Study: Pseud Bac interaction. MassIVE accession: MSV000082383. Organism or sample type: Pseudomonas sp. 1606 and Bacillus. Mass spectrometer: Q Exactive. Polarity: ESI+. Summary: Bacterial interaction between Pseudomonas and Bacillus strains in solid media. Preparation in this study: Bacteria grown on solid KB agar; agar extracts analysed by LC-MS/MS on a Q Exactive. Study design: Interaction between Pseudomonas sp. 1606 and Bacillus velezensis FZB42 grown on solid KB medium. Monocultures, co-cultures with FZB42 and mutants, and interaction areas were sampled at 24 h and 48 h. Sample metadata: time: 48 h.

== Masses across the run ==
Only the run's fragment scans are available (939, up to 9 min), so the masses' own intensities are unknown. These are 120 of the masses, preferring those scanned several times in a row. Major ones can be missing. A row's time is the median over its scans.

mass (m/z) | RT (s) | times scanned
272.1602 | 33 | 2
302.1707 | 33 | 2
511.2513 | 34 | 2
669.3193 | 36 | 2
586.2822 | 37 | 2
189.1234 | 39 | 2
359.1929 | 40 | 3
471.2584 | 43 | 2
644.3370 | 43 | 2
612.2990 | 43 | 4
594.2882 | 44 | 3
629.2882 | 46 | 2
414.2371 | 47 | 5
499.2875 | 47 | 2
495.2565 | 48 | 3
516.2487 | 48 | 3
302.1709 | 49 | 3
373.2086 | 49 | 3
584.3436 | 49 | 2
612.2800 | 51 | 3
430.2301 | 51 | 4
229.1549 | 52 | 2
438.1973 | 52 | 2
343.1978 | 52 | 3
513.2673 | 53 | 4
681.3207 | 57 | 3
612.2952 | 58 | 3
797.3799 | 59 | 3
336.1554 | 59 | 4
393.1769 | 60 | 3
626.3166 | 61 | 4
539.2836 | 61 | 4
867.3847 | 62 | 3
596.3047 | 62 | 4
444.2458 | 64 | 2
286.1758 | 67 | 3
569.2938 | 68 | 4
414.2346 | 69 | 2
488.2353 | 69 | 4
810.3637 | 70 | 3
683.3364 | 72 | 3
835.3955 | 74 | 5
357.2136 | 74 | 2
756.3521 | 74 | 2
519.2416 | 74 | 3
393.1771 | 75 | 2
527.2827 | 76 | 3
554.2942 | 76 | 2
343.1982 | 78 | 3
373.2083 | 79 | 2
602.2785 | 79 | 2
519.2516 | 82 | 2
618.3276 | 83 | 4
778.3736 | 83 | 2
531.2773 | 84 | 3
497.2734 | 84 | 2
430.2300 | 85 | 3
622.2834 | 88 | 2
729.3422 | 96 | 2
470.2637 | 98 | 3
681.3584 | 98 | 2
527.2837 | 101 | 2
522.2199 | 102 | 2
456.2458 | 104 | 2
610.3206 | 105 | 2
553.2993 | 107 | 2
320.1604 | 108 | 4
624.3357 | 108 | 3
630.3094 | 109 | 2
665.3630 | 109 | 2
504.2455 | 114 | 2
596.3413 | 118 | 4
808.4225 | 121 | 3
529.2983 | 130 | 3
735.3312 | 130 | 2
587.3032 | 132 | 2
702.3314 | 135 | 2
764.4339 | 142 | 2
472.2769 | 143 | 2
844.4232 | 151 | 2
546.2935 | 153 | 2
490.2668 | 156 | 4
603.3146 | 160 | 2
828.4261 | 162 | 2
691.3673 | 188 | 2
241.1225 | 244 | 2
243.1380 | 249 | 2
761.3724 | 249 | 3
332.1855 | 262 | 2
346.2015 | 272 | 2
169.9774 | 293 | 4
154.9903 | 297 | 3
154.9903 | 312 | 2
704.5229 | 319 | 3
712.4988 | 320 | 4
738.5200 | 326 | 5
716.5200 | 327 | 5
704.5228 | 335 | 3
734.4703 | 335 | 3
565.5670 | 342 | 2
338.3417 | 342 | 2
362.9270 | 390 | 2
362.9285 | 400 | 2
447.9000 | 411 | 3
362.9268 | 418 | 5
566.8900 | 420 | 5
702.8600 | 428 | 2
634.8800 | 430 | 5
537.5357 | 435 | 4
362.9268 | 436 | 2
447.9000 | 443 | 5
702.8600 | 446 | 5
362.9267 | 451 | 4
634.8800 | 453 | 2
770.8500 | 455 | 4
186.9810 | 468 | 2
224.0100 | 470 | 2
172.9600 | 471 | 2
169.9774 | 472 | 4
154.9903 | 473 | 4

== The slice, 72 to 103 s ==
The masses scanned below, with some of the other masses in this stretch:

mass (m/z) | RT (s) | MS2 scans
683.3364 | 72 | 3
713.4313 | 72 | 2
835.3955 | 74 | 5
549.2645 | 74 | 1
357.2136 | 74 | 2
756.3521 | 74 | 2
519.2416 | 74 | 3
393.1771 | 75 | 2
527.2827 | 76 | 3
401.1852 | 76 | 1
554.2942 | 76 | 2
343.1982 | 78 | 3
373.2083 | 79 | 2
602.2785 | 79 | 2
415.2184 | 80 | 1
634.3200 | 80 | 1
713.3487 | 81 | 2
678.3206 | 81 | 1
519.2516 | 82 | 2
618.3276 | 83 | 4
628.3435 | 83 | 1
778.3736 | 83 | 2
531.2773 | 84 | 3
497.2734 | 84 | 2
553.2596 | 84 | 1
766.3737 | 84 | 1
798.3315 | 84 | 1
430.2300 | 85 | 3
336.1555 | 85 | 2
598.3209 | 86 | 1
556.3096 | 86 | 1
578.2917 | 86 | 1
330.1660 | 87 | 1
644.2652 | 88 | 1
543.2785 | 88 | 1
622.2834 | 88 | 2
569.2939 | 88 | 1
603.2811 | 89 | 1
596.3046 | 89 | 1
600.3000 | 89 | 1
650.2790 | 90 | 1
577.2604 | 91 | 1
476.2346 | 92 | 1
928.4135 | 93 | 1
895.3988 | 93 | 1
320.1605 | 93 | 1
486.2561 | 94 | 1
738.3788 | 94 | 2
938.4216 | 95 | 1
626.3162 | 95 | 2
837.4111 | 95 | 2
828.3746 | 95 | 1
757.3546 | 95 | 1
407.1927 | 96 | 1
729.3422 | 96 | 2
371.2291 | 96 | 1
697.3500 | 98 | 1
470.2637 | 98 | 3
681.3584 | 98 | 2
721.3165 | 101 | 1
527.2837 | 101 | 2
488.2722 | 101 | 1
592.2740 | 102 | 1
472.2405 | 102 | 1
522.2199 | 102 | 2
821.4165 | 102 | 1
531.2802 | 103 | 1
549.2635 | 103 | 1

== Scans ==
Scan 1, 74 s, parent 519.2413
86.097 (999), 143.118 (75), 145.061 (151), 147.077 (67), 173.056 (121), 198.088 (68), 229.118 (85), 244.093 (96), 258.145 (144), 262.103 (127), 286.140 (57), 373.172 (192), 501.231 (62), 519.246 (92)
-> Ion C20H35N6O10+, likely [M+H]+ of C20H34N6O10; structure open. Estimated probability 0.97. Likely class: Polypeptides.
Peak assignments: m/z 519.246 precursor | m/z 501.231 C20H33N6O9+ (loss of H2O) | m/z 373.172 C15H25N4O7+ | m/z 286.140 C12H20N3O5+ | m/z 262.103 C9H16N3O6+ | m/z 258.145 C11H20N3O4+ | m/z 244.093 C9H14N3O5+ | m/z 229.118 C10H17N2O4+ | m/z 198.088 C8H12N3O3+ | m/z 173.056 C6H9N2O4+ | m/z 147.077 C5H11N2O3+ | m/z 145.061 C5H9N2O3+ | m/z 143.118 C7H15N2O+ | m/z 86.097 C5H12N+

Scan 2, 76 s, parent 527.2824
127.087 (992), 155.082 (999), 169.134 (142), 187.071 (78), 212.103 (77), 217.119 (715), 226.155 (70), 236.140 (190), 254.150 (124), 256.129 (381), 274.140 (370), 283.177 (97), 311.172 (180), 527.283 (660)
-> Ion C23H39N6O8+, likely [M+H]+ of C23H38N6O8; structure open. Estimated probability 0.90. Likely class: Polypeptides.
Peak assignments: m/z 527.283 precursor | m/z 311.172 C14H23N4O4+ | m/z 283.177 C13H23N4O3+ | m/z 274.140 C11H20N3O5+ | m/z 256.129 C11H18N3O4+ | m/z 254.150 C12H20N3O3+ | m/z 236.140 C12H18N3O2+ | m/z 226.155 C11H20N3O2+ | m/z 217.119 C9H17N2O4+ | m/z 212.103 C9H14N3O3+ | m/z 187.071 C7H11N2O4+ | m/z 169.134 C9H17N2O+ | m/z 155.082 C7H11N2O2+ | m/z 127.087 C6H11N2O+
Candidates for C23H38N6O8 [M+H]+, with the chance of each: 11% CC(C)C(NC(=O)C1CCCN1C(=O)CN)C(=O)NCC(=O)N1CCCC1C(=O)NC(C(=O)O)C(C)O (in silico) | 89% something else

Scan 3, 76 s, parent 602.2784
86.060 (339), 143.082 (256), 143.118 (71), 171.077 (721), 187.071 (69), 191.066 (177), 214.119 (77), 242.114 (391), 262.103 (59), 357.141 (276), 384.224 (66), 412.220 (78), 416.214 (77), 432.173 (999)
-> Ion C24H40N7O11+, likely [M+H]+ of C24H39N7O11; structure open. Estimated probability 0.99.
Peak assignments: m/z 432.173 C16H26N5O9+ | m/z 412.220 C18H30N5O6+ | m/z 357.141 C14H21N4O7+ | m/z 262.103 C9H16N3O6+ | m/z 242.114 C10H16N3O4+ | m/z 214.119 C9H16N3O3+ | m/z 191.066 C6H11N2O5+ | m/z 187.071 C7H11N2O4+ | m/z 171.077 C7H11N2O3+ | m/z 143.118 C7H15N2O+ | m/z 143.082 C6H11N2O2+ | m/z 86.060 C4H8NO+

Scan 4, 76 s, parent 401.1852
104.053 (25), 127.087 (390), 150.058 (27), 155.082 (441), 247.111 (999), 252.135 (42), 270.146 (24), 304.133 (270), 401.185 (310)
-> Ion C17H29N4O5S+, likely [M+H]+ of C17H28N4O5S; structure open. Estimated probability 0.97. Likely class: Polypeptides.
Peak assignments: m/z 401.185 precursor | m/z 304.133 C12H22N3O4S+ (loss of C5H7NO) | m/z 252.135 C12H18N3O3+ | m/z 247.111 C10H19N2O3S+ | m/z 155.082 C7H11N2O2+ | m/z 127.087 C6H11N2O+
Candidates for C17H28N4O5S [M+H]+, with the chance of each: 22% CSCCC(NC(=O)C1CCCN1C(=O)CNC(=O)C1CCCN1)C(=O)O (in silico) | 78% something else

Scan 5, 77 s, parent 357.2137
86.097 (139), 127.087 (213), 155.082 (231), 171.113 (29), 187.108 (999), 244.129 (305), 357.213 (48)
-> Ion C16H29N4O5+, likely [M+H]+ of C16H28N4O5; structure open. Estimated probability 0.98. Likely class: Polypeptides.
Peak assignments: m/z 357.213 precursor | m/z 244.129 C10H18N3O4+ | m/z 187.108 C8H15N2O3+ | m/z 155.082 C7H11N2O2+ | m/z 127.087 C6H11N2O+ | m/z 86.097 C5H12N+
Candidates for C16H28N4O5 [M+H]+, with the chance of each: 9% CC(C)CC(N)C(=O)NCC(=O)N1CCCC1C(=O)NC(C)C(=O)O (in silico) | 8% CCC(C)C(N)C(=O)NCC(=O)N1CCCC1C(=O)NC(C)C(=O)O (in silico) | 83% something else

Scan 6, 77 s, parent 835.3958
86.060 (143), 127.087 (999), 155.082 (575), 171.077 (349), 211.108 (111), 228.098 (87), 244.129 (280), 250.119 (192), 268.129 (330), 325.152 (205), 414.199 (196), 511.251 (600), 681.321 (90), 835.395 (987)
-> Ion C36H55N10O13+, likely [M+H]+ of C36H54N10O13; structure open. Estimated probability 0.85.
Peak assignments: m/z 835.395 precursor | m/z 268.129 C12H18N3O4+ | m/z 250.119 C12H16N3O3+ | m/z 244.129 C10H18N3O4+ | m/z 228.098 C9H14N3O4+ | m/z 211.108 C10H15N2O3+ | m/z 171.077 C7H11N2O3+ | m/z 155.082 C7H11N2O2+ | m/z 127.087 C6H11N2O+ | m/z 86.060 C4H8NO+
Candidates for C36H54N10O13 [M+H]+, with the chance of each: 18% CC(NC(=O)C1CCCN1C(=O)CNC(=O)C1CC(O)CN1C(=O)C1CCCN1C(=O)CNC(=O)C1CC(O)CN1C(=O)C1CCCN1C(=O)CN)C(=O)NCC(=O)O (in silico) | 82% something else

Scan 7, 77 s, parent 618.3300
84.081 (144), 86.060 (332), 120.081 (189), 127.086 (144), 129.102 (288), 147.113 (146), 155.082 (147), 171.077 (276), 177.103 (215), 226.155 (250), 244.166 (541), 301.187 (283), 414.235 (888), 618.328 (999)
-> Small ions: 171.077 C7H11N2O3+, 155.082 C7H11N2O2+, 147.113 C6H15N2O2+, 129.102 C6H13N2O+, 127.086 C6H11N2O+, 120.081 C8H10N+, 86.060 C4H8NO+, 84.081 C5H10N+. Often a marker: 120.081 (phenylalanine immonium), 84.081 (lysine or pipecolate immonium); isomers are possible.

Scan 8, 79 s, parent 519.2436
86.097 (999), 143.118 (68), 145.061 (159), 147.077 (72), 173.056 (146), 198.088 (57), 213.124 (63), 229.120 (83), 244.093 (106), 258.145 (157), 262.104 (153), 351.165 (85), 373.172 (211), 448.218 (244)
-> Best ion formula, uncertain: C20H35N6O10+. A better scan would help confirm this. Estimated probability 0.68.
Peak assignments: m/z 373.172 C15H25N4O7+ | m/z 351.165 C15H27O9+ | m/z 262.104 C9H16N3O6+ | m/z 258.145 C11H20N3O4+ | m/z 244.093 C9H14N3O5+ | m/z 229.120 C11H13N6+ | m/z 213.124 C10H17N2O3+ | m/z 173.056 C6H9N2O4+ | m/z 147.077 C5H11N2O3+ | m/z 145.061 C5H9N2O3+ | m/z 143.118 C7H15N2O+ | m/z 86.097 C5H12N+

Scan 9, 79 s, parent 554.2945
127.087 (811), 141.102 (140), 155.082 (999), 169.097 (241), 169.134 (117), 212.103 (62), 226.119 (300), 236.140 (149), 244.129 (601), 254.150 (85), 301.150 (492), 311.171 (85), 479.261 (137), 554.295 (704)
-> Ion C24H40N7O8+, likely [M+H]+ of C24H39N7O8; structure open. Estimated probability 0.84. Likely class: Polypeptides.
Peak assignments: m/z 554.295 precursor | m/z 479.261 C22H35N6O6+ (loss of C2H5NO2) | m/z 301.150 C12H21N4O5+ | m/z 254.150 C12H20N3O3+ | m/z 244.129 C10H18N3O4+ | m/z 236.140 C12H18N3O2+ | m/z 226.119 C10H16N3O3+ | m/z 212.103 C9H14N3O3+ | m/z 169.134 C9H17N2O+ | m/z 169.097 C8H13N2O2+ | m/z 155.082 C7H11N2O2+ | m/z 141.102 C7H13N2O+ | m/z 127.087 C6H11N2O+
Candidates for C24H39N7O8 [M+H]+, with the chance of each: 13% CC(NC(=O)C1CCCN1C(=O)CNC(=O)C(NC(=O)C1CCCN1C(=O)CN)C(C)C)C(=O)NCC(=O)O (in silico) | 87% something else

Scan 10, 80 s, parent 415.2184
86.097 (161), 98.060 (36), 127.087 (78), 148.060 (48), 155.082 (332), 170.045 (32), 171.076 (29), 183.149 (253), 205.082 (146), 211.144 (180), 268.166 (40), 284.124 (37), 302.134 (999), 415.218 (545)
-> Ion C18H31N4O7+, likely [M+H]+ of C18H30N4O7; structure open. Estimated probability 0.94. Likely class: Polypeptides.
Peak assignments: m/z 415.218 precursor | m/z 302.134 C12H20N3O6+ | m/z 211.144 C11H19N2O2+ | m/z 205.082 C7H13N2O5+ | m/z 183.149 C10H19N2O+ | m/z 155.082 C7H11N2O2+ | m/z 148.060 C5H10NO4+ | m/z 127.087 C6H11N2O+ | m/z 86.097 C5H12N+
Candidates for C18H30N4O7 [M+H]+, with the chance of each: 7% CCC(C)C(N)C(=O)N1CCCC1C(=O)NCC(=O)NC(CCC(=O)O)C(=O)O (in silico) | 6% CC(C)CC(N)C(=O)N1CCCC1C(=O)NCC(=O)NC(CCC(=O)O)C(=O)O (in silico) | 87% something else

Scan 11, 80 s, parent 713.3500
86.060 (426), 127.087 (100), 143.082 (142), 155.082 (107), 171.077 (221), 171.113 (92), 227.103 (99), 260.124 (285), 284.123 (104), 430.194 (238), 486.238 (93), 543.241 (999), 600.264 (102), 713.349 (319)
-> Small ions: 171.113 C8H15N2O2+, 171.077 C7H11N2O3+, 155.082 C7H11N2O2+, 143.082 C6H11N2O2+, 127.087 C6H11N2O+, 86.060 C4H8NO+.

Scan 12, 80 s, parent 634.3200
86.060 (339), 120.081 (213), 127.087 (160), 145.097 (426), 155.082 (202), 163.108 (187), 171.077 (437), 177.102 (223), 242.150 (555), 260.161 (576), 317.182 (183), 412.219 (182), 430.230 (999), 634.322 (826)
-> Ion C29H44N7O9+, likely [M+H]+ of C29H43N7O9; structure open. Estimated probability 0.92. Likely class: Carboxylic acids and derivatives.
Peak assignments: m/z 634.322 precursor | m/z 430.230 C18H32N5O7+ | m/z 412.219 C18H30N5O6+ | m/z 317.182 C13H25N4O5+ | m/z 260.161 C11H22N3O4+ | m/z 242.150 C11H20N3O3+ | m/z 177.102 C10H13N2O+ | m/z 171.077 C7H11N2O3+ | m/z 163.108 C6H15N2O3+ | m/z 155.082 C7H11N2O2+ | m/z 145.097 C6H13N2O2+ | m/z 127.087 C6H11N2O+ | m/z 120.081 C8H10N+ | m/z 86.060 C4H8NO+

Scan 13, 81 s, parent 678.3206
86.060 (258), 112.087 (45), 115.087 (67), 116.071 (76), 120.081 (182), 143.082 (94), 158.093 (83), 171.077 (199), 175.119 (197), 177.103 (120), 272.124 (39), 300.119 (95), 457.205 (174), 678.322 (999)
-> Ion C29H44N9O10+, likely [M+H]+ of C29H43N9O10; structure open. Estimated probability 0.99. Likely class: Carboxylic acids and derivatives.
Peak assignments: m/z 678.322 precursor | m/z 457.205 C18H29N6O8+ | m/z 300.119 C12H18N3O6+ | m/z 272.124 C11H18N3O5+ | m/z 177.103 C10H13N2O+ | m/z 175.119 C6H15N4O2+ | m/z 171.077 C7H11N2O3+ | m/z 158.093 C6H12N3O2+ | m/z 143.082 C6H11N2O2+ | m/z 120.081 C8H10N+ | m/z 116.071 C5H10NO2+ | m/z 115.087 C5H11N2O+ | m/z 112.087 C5H10N3+ | m/z 86.060 C4H8NO+
Candidates for C29H43N9O10 [M+H]+, with the chance of each: 16% NCC(=O)NC(Cc1ccccc1)C(=O)N1CC(O)CC1C(=O)NCC(=O)NC(CCC(=O)O)C(=O)NC(CCCN=C(N)N)C(=O)O | 84% something else

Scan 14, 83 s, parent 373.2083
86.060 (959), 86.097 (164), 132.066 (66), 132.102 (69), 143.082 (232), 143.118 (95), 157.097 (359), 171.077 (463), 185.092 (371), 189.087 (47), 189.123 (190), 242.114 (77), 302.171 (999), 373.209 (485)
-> Ion C16H29N4O6+, likely [M+H]+ of C16H28N4O6; structure open. Estimated probability 1.00. Likely class: Carboxylic acids and derivatives.
Peak assignments: m/z 373.209 precursor | m/z 302.171 C13H24N3O5+ (loss of C3H5NO) | m/z 242.114 C10H16N3O4+ | m/z 189.123 C8H17N2O3+ | m/z 189.087 C7H13N2O4+ | m/z 185.092 C8H13N2O3+ | m/z 171.077 C7H11N2O3+ | m/z 157.097 C7H13N2O2+ | m/z 143.118 C7H15N2O+ | m/z 143.082 C6H11N2O2+ | m/z 132.102 C6H14NO2+ | m/z 132.066 C5H10NO3+ | m/z 86.097 C5H12N+ | m/z 86.060 C4H8NO+
Candidates for C16H28N4O6 [M+H]+, with the chance of each: 9% CC(C)CC(NC(=O)CNC(=O)C1CC(O)CN1C(=O)C(C)N)C(=O)O (in silico) | 3% CCC(C)C(NC(=O)CNC(=O)C1CC(O)CN1C(=O)C(C)N)C(=O)O (in silico) | 88% something else

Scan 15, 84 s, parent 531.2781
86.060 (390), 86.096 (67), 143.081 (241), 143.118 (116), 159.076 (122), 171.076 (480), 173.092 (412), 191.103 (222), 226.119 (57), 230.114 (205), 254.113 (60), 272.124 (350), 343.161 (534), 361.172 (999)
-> Ion C22H39N6O9+, likely [M+H]+ of C22H38N6O9; structure open. Estimated probability 0.97. Likely class: Carboxylic acids and derivatives.
Peak assignments: m/z 361.172 C14H25N4O7+ | m/z 343.161 C14H23N4O6+ | m/z 272.124 C11H18N3O5+ | m/z 254.113 C11H16N3O4+ | m/z 230.114 C9H16N3O4+ | m/z 226.119 C10H16N3O3+ | m/z 191.103 C7H15N2O4+ | m/z 173.092 C7H13N2O3+ | m/z 171.076 C7H11N2O3+ | m/z 159.076 C6H11N2O3+ | m/z 143.118 C7H15N2O+ | m/z 143.081 C6H11N2O2+ | m/z 86.096 C5H12N+ | m/z 86.060 C4H8NO+

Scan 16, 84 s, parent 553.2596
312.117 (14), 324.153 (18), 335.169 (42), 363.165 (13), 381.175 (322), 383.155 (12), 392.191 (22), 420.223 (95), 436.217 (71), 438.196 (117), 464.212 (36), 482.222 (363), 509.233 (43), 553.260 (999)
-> Appears at about the same time as scan 15, and together they fit one molecule, C22H38N6O9, as [M+H]+ there and [M+Na]+ here. The ion is then C22H38N6NaO9+.
Peak assignments: m/z 553.260 precursor | m/z 509.233 C20H34N6NaO8+ (loss of C2H4O) | m/z 482.222 C19H33N5NaO8+ (loss of C3H5NO) | m/z 464.212 C19H31N5NaO7+ (loss of C3H7NO2) | m/z 438.196 C17H29N5NaO7+ | m/z 436.217 C18H31N5NaO6+ | m/z 381.175 C15H26N4NaO6+ | m/z 324.153 C13H23N3NaO5+

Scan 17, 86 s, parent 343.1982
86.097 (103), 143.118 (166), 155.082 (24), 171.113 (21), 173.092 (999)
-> Ion C15H27N4O5+, likely [M+H]+ of C15H26N4O5; structure open. Estimated probability 0.99. Likely class: Polypeptides.
Peak assignments: m/z 173.092 C7H13N2O3+ | m/z 143.118 C7H15N2O+ | m/z 86.097 C5H12N+
Candidates for C15H26N4O5 [M+H]+, with the chance of each: 9% CC(C)CC(NC(=O)CN)C(=O)N1CCCC1C(=O)NCC(=O)O (in silico) | 3% CCC(C)C(NC(=O)CN)C(=O)N1CCCC1C(=O)NCC(=O)O (in silico) | 88% something else

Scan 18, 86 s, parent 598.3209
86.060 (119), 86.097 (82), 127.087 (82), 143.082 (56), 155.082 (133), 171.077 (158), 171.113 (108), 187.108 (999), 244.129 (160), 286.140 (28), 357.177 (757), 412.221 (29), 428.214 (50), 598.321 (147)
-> Ion C26H44N7O9+, likely [M+H]+ of C26H43N7O9; structure open. Estimated probability 0.91. Likely class: Polypeptides.
Peak assignments: m/z 598.321 precursor | m/z 428.214 C18H30N5O7+ | m/z 357.177 C15H25N4O6+ | m/z 244.129 C10H18N3O4+ | m/z 187.108 C8H15N2O3+ | m/z 171.113 C8H15N2O2+ | m/z 171.077 C7H11N2O3+ | m/z 155.082 C7H11N2O2+ | m/z 143.082 C6H11N2O2+ | m/z 127.087 C6H11N2O+ | m/z 86.097 C5H12N+ | m/z 86.060 C4H8NO+

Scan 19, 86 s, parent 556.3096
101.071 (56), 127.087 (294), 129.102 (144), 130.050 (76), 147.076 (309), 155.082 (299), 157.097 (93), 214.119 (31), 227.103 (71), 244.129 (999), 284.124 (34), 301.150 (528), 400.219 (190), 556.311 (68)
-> Ion C24H42N7O8+, likely [M+H]+ of C24H41N7O8; structure open. Estimated probability 0.97.
Peak assignments: m/z 556.311 precursor | m/z 400.219 C17H30N5O6+ | m/z 301.150 C12H21N4O5+ | m/z 244.129 C10H18N3O4+ | m/z 227.103 C10H15N2O4+ | m/z 157.097 C7H13N2O2+ | m/z 155.082 C7H11N2O2+ | m/z 147.076 C5H11N2O3+ | m/z 130.050 C5H8NO3+ | m/z 129.102 C6H13N2O+ | m/z 127.087 C6H11N2O+ | m/z 101.071 C4H9N2O+

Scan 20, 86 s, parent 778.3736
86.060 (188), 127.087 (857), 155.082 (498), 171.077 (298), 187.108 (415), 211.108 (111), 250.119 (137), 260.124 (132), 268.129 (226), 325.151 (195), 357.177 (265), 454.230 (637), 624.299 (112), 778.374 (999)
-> Ion C34H52N9O12+, likely [M+H]+ of C34H51N9O12; structure open. Estimated probability 0.94. Likely class: Polypeptides.
Peak assignments: m/z 778.374 precursor | m/z 624.299 C27H42N7O10+ | m/z 268.129 C12H18N3O4+ | m/z 260.124 C10H18N3O5+ | m/z 250.119 C12H16N3O3+ | m/z 211.108 C10H15N2O3+ | m/z 187.108 C8H15N2O3+ | m/z 171.077 C7H11N2O3+ | m/z 155.082 C7H11N2O2+ | m/z 127.087 C6H11N2O+ | m/z 86.060 C4H8NO+
Candidates for C34H51N9O12 [M+H]+, with the chance of each: 18% CC(NC(=O)C1CCCN1C(=O)CNC(=O)C1CC(O)CN1C(=O)C1CCCN1C(=O)CNC(=O)C1CC(O)CN1C(=O)C1CCCN1C(=O)CN)C(=O)O (in silico) | 82% something else

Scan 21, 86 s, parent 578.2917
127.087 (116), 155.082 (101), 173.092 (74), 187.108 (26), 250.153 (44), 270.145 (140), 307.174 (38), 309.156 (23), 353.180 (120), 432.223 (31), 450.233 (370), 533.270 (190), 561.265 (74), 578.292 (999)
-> Elutes with scan 19, and the two masses fit one molecule, C24H41N7O8, as [M+H]+ there and [M+Na]+ here. That would make the ion C24H41N7NaO8+.
Peak assignments: m/z 578.292 precursor | m/z 561.265 C24H38N6NaO8+ (loss of NH3) | m/z 533.270 C23H38N6NaO7+ (loss of CH3NO) | m/z 353.180 C14H26N4NaO5+ | m/z 250.153 C11H21N3NaO2+ | m/z 187.108 C8H15N2O3+ | m/z 173.092 C7H13N2O3+ | m/z 155.082 C7H11N2O2+ | m/z 127.087 C6H11N2O+

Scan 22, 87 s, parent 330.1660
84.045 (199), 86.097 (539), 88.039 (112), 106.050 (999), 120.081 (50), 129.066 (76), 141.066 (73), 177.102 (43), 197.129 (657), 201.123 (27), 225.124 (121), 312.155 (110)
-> The ion is C14H24N3O6+. Estimated probability 1.00. Likely class: Carboxylic acids and derivatives.
Peak assignments: m/z 312.155 C14H22N3O5+ (loss of H2O) | m/z 225.124 C11H17N2O3+ | m/z 197.129 C10H17N2O2+ | m/z 177.102 C10H13N2O+ | m/z 141.066 C6H9N2O2+ | m/z 129.066 C5H9N2O2+ | m/z 120.081 C8H10N+ | m/z 106.050 C3H8NO3+ | m/z 88.039 C3H6NO2+ | m/z 86.097 C5H12N+ | m/z 84.045 C4H6NO+
Candidates, with the chance of each: 12% Glu-Leu-Ser, CC(C)CC(NC(=O)C(N)CCC(=O)O)C(=O)NC(CO)C(=O)O as [M+H-H2O]+ | 7% CC(C)CC(NC(=O)C1CCC(=O)N1)C(=O)NC(CO)C(=O)O as [M+H]+ (in silico) | 4% Glu-Ile-Ser, CCC(C)C(NC(=O)C(N)CCC(=O)O)C(=O)NC(CO)C(=O)O as [M+H-H2O]+ | 77% something else

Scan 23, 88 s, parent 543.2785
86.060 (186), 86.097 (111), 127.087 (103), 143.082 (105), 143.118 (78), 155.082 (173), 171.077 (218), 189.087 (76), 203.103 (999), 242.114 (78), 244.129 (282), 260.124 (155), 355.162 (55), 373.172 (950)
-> Ion C23H39N6O9+, likely [M+H]+ of C23H38N6O9; structure open. Estimated probability 0.94.
Peak assignments: m/z 373.172 C15H25N4O7+ | m/z 355.162 C15H23N4O6+ | m/z 260.124 C10H18N3O5+ | m/z 244.129 C10H18N3O4+ | m/z 242.114 C10H16N3O4+ | m/z 203.103 C8H15N2O4+ | m/z 189.087 C7H13N2O4+ | m/z 171.077 C7H11N2O3+ | m/z 155.082 C7H11N2O2+ | m/z 143.118 C7H15N2O+ | m/z 143.082 C6H11N2O2+ | m/z 127.087 C6H11N2O+ | m/z 86.097 C5H12N+ | m/z 86.060 C4H8NO+

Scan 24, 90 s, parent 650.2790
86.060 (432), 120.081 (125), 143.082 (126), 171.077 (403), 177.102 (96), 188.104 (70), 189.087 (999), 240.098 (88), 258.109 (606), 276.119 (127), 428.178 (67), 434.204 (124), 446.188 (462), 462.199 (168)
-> Ion C28H40N7O11+, likely [M+H]+ of C28H39N7O11; structure open. Estimated probability 0.96. Likely class: Carboxylic acids and derivatives.
Peak assignments: m/z 446.188 C17H28N5O9+ | m/z 428.178 C17H26N5O8+ | m/z 276.119 C10H18N3O6+ | m/z 258.109 C10H16N3O5+ | m/z 240.098 C10H14N3O4+ | m/z 189.087 C7H13N2O4+ | m/z 188.104 C7H14N3O3+ | m/z 177.102 C10H13N2O+ | m/z 171.077 C7H11N2O3+ | m/z 143.082 C6H11N2O2+ | m/z 120.081 C8H10N+ | m/z 86.060 C4H8NO+

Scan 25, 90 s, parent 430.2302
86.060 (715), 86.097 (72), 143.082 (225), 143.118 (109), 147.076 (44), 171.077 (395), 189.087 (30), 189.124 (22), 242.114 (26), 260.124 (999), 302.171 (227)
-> Ion C18H32N5O7+, likely [M+H]+ of C18H31N5O7; structure open. Estimated probability 1.00. Likely class: Carboxylic acids and derivatives.
Peak assignments: m/z 302.171 C13H24N3O5+ | m/z 260.124 C10H18N3O5+ | m/z 171.077 C7H11N2O3+ | m/z 147.076 C5H11N2O3+ | m/z 143.118 C7H15N2O+ | m/z 143.082 C6H11N2O2+ | m/z 86.097 C5H12N+ | m/z 86.060 C4H8NO+
Candidates for C18H31N5O7 [M+H]+, with the chance of each: 8% CC(C)CC(NC(=O)CN)C(=O)N1CC(O)CC1C(=O)NCC(=O)NC(C)C(=O)O (in silico) | 3% CCC(C)C(NC(=O)CN)C(=O)N1CC(O)CC1C(=O)NCC(=O)NC(C)C(=O)O (in silico) | 89% something else

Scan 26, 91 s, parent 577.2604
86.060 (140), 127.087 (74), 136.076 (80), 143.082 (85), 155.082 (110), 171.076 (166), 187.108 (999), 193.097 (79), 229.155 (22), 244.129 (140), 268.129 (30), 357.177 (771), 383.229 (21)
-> Ion C26H37N6O9+, likely [M+H]+ of C26H36N6O9; structure open. Estimated probability 0.97. Likely class: Carboxylic acids and derivatives.
Peak assignments: m/z 357.177 C15H25N4O6+ | m/z 244.129 C10H18N3O4+ | m/z 193.097 C10H13N2O2+ | m/z 187.108 C8H15N2O3+ | m/z 171.076 C7H11N2O3+ | m/z 155.082 C7H11N2O2+ | m/z 143.082 C6H11N2O2+ | m/z 136.076 C8H10NO+ | m/z 127.087 C6H11N2O+ | m/z 86.060 C4H8NO+
Candidates for C26H36N6O9 [M+H]+, with the chance of each: 16% CC(NC(=O)C1CCCN1C(=O)CNC(=O)C1CC(O)CN1C(=O)C(Cc1ccc(O)cc1)NC(=O)CN)C(=O)O (in silico) | 84% something else

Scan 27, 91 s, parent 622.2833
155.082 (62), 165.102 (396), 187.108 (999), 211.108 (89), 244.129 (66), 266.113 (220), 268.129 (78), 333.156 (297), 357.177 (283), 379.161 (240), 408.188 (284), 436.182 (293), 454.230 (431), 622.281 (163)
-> Ion C27H40N7O10+, likely [M+H]+ of C27H39N7O10; structure open. Estimated probability 0.95. Likely class: Polypeptides.
Peak assignments: m/z 622.281 precursor | m/z 454.230 C20H32N5O7+ | m/z 436.182 C19H26N5O7+ | m/z 268.129 C12H18N3O4+ | m/z 266.113 C12H16N3O4+ | m/z 244.129 C10H18N3O4+ | m/z 211.108 C10H15N2O3+ | m/z 187.108 C8H15N2O3+ | m/z 165.102 C9H13N2O+ | m/z 155.082 C7H11N2O2+
Candidates for C27H39N7O10 [M+H]+, with the chance of each: 15% CC(NC(=O)C1CCCN1C(=O)CNC(=O)C1CC(O)CN1C(=O)C1CCCN1C(=O)CNC(=O)C1CCC(=O)N1)C(=O)O (in silico) | 85% something else

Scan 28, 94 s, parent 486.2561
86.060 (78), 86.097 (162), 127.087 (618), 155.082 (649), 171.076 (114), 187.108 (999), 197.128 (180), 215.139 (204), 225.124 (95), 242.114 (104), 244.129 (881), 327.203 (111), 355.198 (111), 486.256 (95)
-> Ion C21H36N5O8+, likely [M+H]+ of C21H35N5O8; structure open. Estimated probability 0.90.
Peak assignments: m/z 486.256 precursor | m/z 355.198 C16H27N4O5+ | m/z 244.129 C10H18N3O4+ | m/z 242.114 C10H16N3O4+ | m/z 225.124 C11H17N2O3+ | m/z 215.139 C10H19N2O3+ | m/z 197.128 C10H17N2O2+ | m/z 187.108 C8H15N2O3+ | m/z 171.076 C7H11N2O3+ | m/z 155.082 C7H11N2O2+ | m/z 127.087 C6H11N2O+ | m/z 86.097 C5H12N+ | m/z 86.060 C4H8NO+

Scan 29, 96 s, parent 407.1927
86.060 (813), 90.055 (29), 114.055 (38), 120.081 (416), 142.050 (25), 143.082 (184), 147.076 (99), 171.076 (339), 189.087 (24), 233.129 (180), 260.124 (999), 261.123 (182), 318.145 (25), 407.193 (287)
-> Ion C19H27N4O6+, likely [M+H]+ of C19H26N4O6; structure open. Estimated probability 1.00. Likely class: Carboxylic acids and derivatives.
Peak assignments: m/z 407.193 precursor | m/z 261.123 C14H17N2O3+ | m/z 260.124 C10H18N3O5+ | m/z 233.129 C13H17N2O2+ | m/z 171.076 C7H11N2O3+ | m/z 147.076 C5H11N2O3+ | m/z 143.082 C6H11N2O2+ | m/z 120.081 C8H10N+ | m/z 86.060 C4H8NO+
Candidates for C19H26N4O6 [M+H]+, with the chance of each: 20% CC(NC(=O)CNC(=O)C1CC(O)CN1C(=O)C(N)Cc1ccccc1)C(=O)O (in silico) | 80% something else

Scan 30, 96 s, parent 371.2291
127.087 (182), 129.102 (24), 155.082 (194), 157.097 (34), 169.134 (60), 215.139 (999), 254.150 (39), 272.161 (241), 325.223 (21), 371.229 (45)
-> Ion C17H31N4O5+, likely [M+H]+ of C17H30N4O5; structure open. Estimated probability 1.00. Likely class: Polypeptides.
Peak assignments: m/z 371.229 precursor | m/z 272.161 C12H22N3O4+ (loss of C5H9NO) | m/z 215.139 C10H19N2O3+ | m/z 169.134 C9H17N2O+ | m/z 155.082 C7H11N2O2+ | m/z 127.087 C6H11N2O+
Candidates for C17H30N4O5 [M+H]+, with the chance of each: 22% CC(C)C(N)C(=O)NCC(=O)N1CCCC1C(=O)NC(C(=O)O)C(C)C (in silico) | 78% something else

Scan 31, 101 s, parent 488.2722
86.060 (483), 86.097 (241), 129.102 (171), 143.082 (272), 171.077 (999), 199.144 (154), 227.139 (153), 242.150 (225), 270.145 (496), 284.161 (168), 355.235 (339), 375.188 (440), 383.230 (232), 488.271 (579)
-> Ion C21H38N5O8+, likely [M+H]+ of C21H37N5O8; structure open. Estimated probability 0.98. Likely class: Polypeptides.
Peak assignments: m/z 488.271 precursor | m/z 383.230 C18H31N4O5+ | m/z 375.188 C15H27N4O7+ | m/z 355.235 C17H31N4O4+ | m/z 284.161 C13H22N3O4+ | m/z 270.145 C12H20N3O4+ | m/z 242.150 C11H20N3O3+ | m/z 227.139 C11H19N2O3+ | m/z 199.144 C10H19N2O2+ | m/z 171.077 C7H11N2O3+ | m/z 143.082 C6H11N2O2+ | m/z 129.102 C6H13N2O+ | m/z 86.097 C5H12N+ | m/z 86.060 C4H8NO+

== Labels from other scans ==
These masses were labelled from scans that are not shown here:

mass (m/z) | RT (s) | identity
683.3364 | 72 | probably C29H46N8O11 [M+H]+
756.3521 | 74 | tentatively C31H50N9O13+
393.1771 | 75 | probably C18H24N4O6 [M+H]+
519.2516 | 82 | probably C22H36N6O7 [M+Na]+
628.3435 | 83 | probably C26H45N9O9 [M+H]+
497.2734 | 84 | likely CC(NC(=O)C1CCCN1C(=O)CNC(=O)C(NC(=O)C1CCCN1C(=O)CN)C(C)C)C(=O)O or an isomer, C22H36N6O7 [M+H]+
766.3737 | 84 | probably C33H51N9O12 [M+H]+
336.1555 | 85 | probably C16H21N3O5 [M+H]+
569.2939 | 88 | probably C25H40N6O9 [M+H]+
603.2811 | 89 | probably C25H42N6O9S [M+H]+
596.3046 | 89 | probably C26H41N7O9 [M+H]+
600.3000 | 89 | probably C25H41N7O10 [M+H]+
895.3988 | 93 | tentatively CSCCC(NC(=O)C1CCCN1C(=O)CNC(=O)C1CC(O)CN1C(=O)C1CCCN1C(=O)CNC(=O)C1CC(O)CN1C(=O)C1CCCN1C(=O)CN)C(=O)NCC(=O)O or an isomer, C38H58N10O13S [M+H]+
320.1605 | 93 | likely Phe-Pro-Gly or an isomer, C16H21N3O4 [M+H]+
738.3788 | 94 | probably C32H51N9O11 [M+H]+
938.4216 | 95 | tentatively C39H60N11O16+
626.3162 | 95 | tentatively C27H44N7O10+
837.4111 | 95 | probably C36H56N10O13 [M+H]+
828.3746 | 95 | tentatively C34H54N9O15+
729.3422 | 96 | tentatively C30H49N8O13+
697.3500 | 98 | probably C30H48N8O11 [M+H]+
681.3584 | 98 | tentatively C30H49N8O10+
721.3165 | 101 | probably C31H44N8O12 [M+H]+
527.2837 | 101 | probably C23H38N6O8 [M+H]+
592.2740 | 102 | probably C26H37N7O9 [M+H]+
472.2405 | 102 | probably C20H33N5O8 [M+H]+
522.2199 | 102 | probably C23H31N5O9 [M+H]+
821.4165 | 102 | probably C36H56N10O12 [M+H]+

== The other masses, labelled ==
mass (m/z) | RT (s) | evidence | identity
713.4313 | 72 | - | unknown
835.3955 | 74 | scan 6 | probably C36H54N10O13 [M+H]+
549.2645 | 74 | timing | probably [M+Na]+ of the molecule that gives 527.2827 (C23H38N6O8)
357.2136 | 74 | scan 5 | probably C16H28N4O5 [M+H]+
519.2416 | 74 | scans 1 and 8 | probably C20H34N6O10 [M+H]+
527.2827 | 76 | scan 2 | probably C23H38N6O8 [M+H]+
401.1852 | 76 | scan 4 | probably C17H28N4O5S [M+H]+
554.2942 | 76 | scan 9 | probably C24H39N7O8 [M+H]+
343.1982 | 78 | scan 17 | probably C15H26N4O5 [M+H]+
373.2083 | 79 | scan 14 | probably C16H28N4O6 [M+H]+
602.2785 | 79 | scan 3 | probably C24H39N7O11 [M+H]+
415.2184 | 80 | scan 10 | probably C18H30N4O7 [M+H]+
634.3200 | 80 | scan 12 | probably C29H43N7O9 [M+H]+
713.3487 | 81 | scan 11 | unknown
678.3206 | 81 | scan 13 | probably C29H43N9O10 [M+H]+
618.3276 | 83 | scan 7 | unknown
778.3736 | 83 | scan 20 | probably C34H51N9O12 [M+H]+
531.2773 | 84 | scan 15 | probably C22H38N6O9 [M+H]+
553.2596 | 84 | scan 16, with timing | probably [M+Na]+ of the molecule that gives 531.2773 (C22H38N6O9)
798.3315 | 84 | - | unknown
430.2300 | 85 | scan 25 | probably C18H31N5O7 [M+H]+
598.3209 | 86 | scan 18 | probably C26H43N7O9 [M+H]+
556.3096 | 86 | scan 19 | probably C24H41N7O8 [M+H]+
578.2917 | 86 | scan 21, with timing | probably [M+Na]+ of the molecule that gives 556.3096 (C24H41N7O8)
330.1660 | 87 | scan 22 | C14H24N3O6+
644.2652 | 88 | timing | probably [M+Na]+ of the molecule that gives 622.2834 (C27H39N7O10)
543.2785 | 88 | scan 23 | probably C23H38N6O9 [M+H]+
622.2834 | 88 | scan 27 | probably C27H39N7O10 [M+H]+
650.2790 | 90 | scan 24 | probably C28H39N7O11 [M+H]+
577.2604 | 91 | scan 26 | probably C26H36N6O9 [M+H]+
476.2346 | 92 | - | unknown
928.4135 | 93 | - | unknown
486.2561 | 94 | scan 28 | probably C21H35N5O8 [M+H]+
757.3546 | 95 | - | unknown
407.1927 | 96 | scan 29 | probably C19H26N4O6 [M+H]+
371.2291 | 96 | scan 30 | probably C17H30N4O5 [M+H]+
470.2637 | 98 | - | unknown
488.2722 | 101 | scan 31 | probably C21H37N5O8 [M+H]+
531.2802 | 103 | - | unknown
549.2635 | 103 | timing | probably [M+Na]+ of the molecule that gives 527.2837 (C23H38N6O8)

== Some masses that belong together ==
- At 76 s, 2 masses probably come from one molecule, C23H38N6O8: 527.2827 [M+H]+ and 549.2645 [M+Na]+.
- At 84 s, 2 masses probably come from one molecule, C22H38N6O9: 531.2773 [M+H]+ and 553.2596 [M+Na]+.
- At 86 s, 2 masses probably come from one molecule, C24H41N7O8: 556.3096 [M+H]+ and 578.2917 [M+Na]+.
- At 88 s, 2 masses probably come from one molecule, C27H39N7O10: 622.2834 [M+H]+ and 644.2652 [M+Na]+.
- At 101 s, 2 masses probably come from one molecule, C23H38N6O8: 527.2837 [M+H]+ and 549.2635 [M+Na]+.